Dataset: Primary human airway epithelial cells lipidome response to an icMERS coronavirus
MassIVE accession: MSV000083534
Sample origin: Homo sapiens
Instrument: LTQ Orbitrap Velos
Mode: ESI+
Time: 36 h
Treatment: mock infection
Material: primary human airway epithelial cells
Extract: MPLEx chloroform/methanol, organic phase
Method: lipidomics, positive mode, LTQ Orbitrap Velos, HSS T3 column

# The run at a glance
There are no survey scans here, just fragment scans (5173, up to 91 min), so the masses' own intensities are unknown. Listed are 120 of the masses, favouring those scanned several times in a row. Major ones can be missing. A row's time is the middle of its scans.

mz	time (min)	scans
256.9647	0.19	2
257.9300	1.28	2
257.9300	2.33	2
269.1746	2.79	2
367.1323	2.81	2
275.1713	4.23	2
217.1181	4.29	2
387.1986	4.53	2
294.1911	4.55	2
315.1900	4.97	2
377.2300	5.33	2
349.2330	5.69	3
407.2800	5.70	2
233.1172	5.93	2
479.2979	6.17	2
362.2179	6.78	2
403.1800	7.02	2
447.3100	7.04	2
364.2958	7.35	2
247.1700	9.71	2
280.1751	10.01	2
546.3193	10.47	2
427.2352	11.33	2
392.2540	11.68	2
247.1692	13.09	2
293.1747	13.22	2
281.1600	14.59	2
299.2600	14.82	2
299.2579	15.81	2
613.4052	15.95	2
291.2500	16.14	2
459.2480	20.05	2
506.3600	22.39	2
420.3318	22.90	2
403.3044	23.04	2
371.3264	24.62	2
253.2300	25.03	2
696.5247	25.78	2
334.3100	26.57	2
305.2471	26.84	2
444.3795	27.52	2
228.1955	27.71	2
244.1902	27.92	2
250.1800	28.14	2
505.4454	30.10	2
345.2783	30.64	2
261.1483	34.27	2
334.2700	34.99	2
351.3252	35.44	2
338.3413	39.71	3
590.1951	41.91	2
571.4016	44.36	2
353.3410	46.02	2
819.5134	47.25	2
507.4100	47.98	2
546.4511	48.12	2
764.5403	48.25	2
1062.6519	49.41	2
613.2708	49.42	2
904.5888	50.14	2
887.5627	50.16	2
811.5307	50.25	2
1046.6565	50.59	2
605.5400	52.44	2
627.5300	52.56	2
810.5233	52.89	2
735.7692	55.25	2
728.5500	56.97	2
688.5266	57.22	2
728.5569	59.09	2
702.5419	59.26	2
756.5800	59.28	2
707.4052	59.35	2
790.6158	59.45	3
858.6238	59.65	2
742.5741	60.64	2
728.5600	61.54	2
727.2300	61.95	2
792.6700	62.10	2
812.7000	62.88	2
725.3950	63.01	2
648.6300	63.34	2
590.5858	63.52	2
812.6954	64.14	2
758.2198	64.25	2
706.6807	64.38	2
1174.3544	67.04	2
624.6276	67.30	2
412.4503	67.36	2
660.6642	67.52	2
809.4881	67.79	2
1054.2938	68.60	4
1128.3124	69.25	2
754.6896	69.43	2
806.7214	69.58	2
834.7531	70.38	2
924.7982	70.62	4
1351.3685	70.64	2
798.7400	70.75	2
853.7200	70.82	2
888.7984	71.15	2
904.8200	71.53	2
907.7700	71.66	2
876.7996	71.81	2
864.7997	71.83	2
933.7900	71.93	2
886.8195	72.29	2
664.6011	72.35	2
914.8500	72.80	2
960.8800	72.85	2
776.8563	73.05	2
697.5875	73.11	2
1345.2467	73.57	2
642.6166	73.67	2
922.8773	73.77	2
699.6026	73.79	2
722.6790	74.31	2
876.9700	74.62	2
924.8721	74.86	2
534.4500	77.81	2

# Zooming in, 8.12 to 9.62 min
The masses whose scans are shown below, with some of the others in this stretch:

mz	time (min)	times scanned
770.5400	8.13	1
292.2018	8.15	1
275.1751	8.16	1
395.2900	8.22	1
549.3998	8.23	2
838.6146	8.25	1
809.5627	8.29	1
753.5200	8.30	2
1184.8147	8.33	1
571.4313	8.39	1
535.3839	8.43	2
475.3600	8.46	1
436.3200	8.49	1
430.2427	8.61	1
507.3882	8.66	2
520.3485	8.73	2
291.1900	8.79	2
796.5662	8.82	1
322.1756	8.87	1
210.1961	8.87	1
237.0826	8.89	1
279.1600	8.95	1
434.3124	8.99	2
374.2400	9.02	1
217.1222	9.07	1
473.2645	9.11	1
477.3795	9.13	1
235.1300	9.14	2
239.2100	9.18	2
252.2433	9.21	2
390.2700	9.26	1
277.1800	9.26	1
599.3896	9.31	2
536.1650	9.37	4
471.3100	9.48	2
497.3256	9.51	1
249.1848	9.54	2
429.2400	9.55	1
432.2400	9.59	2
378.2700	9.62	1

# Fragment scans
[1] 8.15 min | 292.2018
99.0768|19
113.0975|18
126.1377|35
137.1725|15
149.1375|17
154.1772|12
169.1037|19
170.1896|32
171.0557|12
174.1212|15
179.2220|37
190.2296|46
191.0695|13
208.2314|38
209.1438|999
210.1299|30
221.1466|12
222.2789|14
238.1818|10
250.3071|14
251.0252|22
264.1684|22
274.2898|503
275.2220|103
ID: Ion formula C16H26N3O2+; adduct and structure open. A better scan would help confirm this. Much of the strong signal is not assigned to this ion.

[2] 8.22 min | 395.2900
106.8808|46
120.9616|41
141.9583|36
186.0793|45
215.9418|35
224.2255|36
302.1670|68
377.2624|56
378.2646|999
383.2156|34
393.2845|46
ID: Best ion formula, uncertain: C22H39N2O4+. A better scan would help confirm this. Estimated probability 0.72.
Fragment ions:
  378.2646 C22H36NO4+

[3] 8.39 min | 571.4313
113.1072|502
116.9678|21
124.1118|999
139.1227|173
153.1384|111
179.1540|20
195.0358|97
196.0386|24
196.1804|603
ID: Fragments with one fitting formula: 153.1384 C9H17N2+, 139.1227 C8H15N2+, 124.1118 C8H14N+, 113.1072 C6H13N2+.

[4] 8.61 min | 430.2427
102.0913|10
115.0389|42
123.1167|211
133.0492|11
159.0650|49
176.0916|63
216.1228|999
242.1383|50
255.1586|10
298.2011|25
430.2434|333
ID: [M+H]+ of C21H35NO8, probably COC(=O)CCC(=O)OCCN1C(C)(C)CC(OC(=O)CCC(=O)OC)CC1(C)C. Estimated probability 0.77. Likely class: Carboxylic acids and derivatives.
Fragment ions:
  430.2434 C21H36NO8+ precursor
  242.1383 C12H20NO4+
  216.1228 C10H18NO4+
  176.0916 C7H14NO4+
  159.0650 C7H11O4+ (*CCOC(=O)CCC(=O)OC)
  123.1167 C9H15+
  115.0389 C5H7O3+ (*C(=O)CCC(=O)OC)
Ranked candidates for C21H35NO8 [M+H]+:
  COC(=O)CCC(=O)OCCN1C(C)(C)CC(OC(=O)CCC(=O)OC)CC1(C)C 77%
  other 23%

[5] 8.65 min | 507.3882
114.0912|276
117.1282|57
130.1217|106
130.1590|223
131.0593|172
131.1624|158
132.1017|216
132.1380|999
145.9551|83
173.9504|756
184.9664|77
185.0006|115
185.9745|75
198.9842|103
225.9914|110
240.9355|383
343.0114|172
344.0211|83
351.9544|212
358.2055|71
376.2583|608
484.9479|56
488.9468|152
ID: Fragments with one fitting formula: 132.1380 C7H18NO+, 132.1017 C6H14NO2+, 131.0593 C8H7N2+, 130.1590 C8H20N+, 114.0912 C6H12NO+.

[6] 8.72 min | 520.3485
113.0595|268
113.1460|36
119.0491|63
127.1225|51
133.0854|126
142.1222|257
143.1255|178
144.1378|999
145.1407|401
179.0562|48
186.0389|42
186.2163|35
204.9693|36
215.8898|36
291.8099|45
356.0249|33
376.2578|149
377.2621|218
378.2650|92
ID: Fragments with one fitting formula: 127.1225 C7H15N2+, 113.0595 C6H9O2+.

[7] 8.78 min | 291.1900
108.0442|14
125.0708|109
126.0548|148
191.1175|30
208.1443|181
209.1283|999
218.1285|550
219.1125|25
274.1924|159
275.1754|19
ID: Unknown.

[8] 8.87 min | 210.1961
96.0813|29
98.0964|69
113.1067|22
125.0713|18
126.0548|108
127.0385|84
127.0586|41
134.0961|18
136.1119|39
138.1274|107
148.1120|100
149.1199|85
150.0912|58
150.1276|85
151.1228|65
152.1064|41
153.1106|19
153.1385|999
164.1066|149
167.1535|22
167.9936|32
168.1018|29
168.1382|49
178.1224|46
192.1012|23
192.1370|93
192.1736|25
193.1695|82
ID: C12H24N3+; most likely C12H23N3 as [M+H]+. No structure assigned. A better scan would help confirm this. Estimated probability 0.71.
Fragment ions:
  193.1695 C12H21N2+
  153.1385 C9H17N2+
  151.1228 C9H15N2+
  150.1276 C10H16N+
  138.1274 C9H16N+
  98.0964 C6H12N+
Ranked candidates for C12H23N3 [M+H]+:
  CC12CN3CC(C)(CN(C1)C3(C)C)C2N 12%
  other 88%

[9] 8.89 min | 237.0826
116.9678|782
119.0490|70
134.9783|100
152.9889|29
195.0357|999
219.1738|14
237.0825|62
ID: Reads as inorganic or metal-containing ion. Estimated probability 0.93.

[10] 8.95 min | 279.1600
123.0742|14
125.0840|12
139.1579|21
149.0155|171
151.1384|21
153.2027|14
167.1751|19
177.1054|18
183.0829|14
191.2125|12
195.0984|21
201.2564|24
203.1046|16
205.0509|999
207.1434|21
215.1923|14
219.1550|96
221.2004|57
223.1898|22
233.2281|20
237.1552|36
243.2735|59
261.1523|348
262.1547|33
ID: Best ion formula, uncertain: C16H23O4+. A better scan would help confirm this. Much of the strong signal is not assigned to this ion.

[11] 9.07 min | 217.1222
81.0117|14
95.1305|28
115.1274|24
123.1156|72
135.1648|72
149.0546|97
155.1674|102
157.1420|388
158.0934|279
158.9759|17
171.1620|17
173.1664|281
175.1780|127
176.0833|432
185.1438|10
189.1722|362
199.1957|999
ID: Ion formula C14H17O2+; adduct and structure open. A better scan would help confirm this. Much of the strong signal is not assigned to this ion.

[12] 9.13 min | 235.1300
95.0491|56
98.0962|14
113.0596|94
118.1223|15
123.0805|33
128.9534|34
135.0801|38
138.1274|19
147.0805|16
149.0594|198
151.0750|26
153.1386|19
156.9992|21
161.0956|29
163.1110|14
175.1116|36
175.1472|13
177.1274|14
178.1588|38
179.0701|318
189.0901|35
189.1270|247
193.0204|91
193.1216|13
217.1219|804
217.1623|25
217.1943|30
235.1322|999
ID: C14H19O3+; most likely C14H18O3 as [M+H]+. No structure assigned. Estimated probability 0.81.
Fragment ions:
  235.1322 C14H19O3+ precursor
  217.1219 C14H17O2+
  189.1270 C13H17O+
  189.0901 C12H13O2+
  179.0701 C10H11O3+
  175.1116 C12H15O+
  149.0594 C9H9O2+
  135.0801 C9H11O+
  123.0805 C8H11O+
  113.0596 C6H9O2+
  95.0491 C6H7O+

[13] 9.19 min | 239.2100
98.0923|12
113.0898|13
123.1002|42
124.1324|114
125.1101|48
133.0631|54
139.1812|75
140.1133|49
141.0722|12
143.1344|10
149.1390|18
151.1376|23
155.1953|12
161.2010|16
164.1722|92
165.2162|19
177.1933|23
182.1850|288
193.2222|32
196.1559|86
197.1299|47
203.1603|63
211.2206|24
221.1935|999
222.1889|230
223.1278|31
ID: Ion formula C14H27N2O+; adduct and structure open. A better scan would help confirm this. Much of the strong signal is not assigned to this ion.

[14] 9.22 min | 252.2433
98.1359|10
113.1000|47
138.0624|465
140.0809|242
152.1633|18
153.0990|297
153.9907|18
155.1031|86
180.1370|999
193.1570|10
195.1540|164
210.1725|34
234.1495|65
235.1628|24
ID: Ion formula C15H30N3+; adduct and structure open. A better scan would help confirm this. Much of the strong signal is not assigned to this ion.

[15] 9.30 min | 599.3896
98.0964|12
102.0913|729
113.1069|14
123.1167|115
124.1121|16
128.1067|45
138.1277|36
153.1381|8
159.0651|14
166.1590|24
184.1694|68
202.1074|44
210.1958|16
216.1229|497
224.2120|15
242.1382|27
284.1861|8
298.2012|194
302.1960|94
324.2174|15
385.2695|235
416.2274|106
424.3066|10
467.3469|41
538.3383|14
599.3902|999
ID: Fragments with one fitting formula: 128.1067 C7H14NO+, 123.1167 C9H15+, 102.0913 C5H12NO+. Formula candidates: C31H55N2O9+, score 0.24.

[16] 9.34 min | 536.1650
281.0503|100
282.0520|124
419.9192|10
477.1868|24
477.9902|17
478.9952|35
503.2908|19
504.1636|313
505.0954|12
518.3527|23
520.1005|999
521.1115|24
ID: Reads as siloxane background ion. A better scan would help confirm this. Estimated probability 0.93.

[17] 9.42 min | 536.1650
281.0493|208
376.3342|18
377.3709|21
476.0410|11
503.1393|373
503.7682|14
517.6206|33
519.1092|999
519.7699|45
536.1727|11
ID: Reads as siloxane background ion. A better scan would help confirm this. Estimated probability 0.93.

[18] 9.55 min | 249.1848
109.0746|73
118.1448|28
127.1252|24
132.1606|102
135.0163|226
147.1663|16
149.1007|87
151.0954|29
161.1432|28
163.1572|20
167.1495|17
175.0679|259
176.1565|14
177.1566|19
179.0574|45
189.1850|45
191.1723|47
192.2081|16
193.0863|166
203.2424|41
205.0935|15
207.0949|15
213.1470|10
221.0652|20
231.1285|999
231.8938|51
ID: Ion formula C16H25O2+; adduct and structure open. A better scan would help confirm this. Much of the strong signal is not assigned to this ion.

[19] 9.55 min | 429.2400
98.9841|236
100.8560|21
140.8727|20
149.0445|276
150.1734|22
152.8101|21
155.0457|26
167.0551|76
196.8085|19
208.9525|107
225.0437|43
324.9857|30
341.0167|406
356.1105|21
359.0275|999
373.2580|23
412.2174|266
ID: Reads as siloxane background ion. Estimated probability 0.95.

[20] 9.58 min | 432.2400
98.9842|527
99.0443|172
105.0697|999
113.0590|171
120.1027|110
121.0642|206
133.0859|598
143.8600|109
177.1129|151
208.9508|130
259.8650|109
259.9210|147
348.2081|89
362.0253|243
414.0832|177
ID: Best ion formula, uncertain: C25H30N5O2+.

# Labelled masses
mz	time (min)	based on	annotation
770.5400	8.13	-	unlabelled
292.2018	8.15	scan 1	probably C16H26N3O2+ (the spectrum may be mixed)
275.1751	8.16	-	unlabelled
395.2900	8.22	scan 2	tentatively C22H39N2O4+
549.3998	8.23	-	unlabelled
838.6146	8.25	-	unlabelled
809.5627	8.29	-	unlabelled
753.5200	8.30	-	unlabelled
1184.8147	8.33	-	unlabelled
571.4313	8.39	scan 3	unlabelled
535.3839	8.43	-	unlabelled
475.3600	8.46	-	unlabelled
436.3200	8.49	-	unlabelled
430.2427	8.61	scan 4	likely COC(=O)CCC(=O)OCCN1C(C)(C)CC(OC(=O)CCC(=O)OC)CC1(C)C, C21H35NO8 [M+H]+, usually a lab contaminant
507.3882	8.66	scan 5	unlabelled
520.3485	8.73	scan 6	unlabelled
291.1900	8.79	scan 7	unlabelled
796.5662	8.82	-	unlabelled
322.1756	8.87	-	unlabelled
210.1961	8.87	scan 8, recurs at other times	probably C12H23N3 [M+H]+ (perhaps background, or a peak's tail)
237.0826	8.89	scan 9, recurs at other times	probably an inorganic or metal-containing ion (perhaps background, or a peak's tail)
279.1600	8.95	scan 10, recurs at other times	tentatively C16H23O4+ (the spectrum may be mixed) (perhaps background, or a peak's tail)
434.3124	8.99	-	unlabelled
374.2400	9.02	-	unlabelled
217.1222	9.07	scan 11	probably C14H17O2+ (the spectrum may be mixed)
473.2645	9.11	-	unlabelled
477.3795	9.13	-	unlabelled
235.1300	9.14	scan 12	probably C14H18O3 [M+H]+
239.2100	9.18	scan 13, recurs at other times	probably C14H27N2O+ (the spectrum may be mixed) (perhaps background, or a peak's tail)
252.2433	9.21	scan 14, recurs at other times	probably C15H30N3+ (the spectrum may be mixed) (perhaps background, or a peak's tail)
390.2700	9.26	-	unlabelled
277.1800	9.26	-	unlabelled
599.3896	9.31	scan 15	unlabelled
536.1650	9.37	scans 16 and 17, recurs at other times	probably a siloxane background ion (perhaps background, or a peak's tail)
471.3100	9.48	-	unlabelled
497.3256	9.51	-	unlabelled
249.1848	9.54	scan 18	probably C16H25O2+ (the spectrum may be mixed)
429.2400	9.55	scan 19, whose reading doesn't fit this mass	unlabelled
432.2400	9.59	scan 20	tentatively C25H30N5O2+
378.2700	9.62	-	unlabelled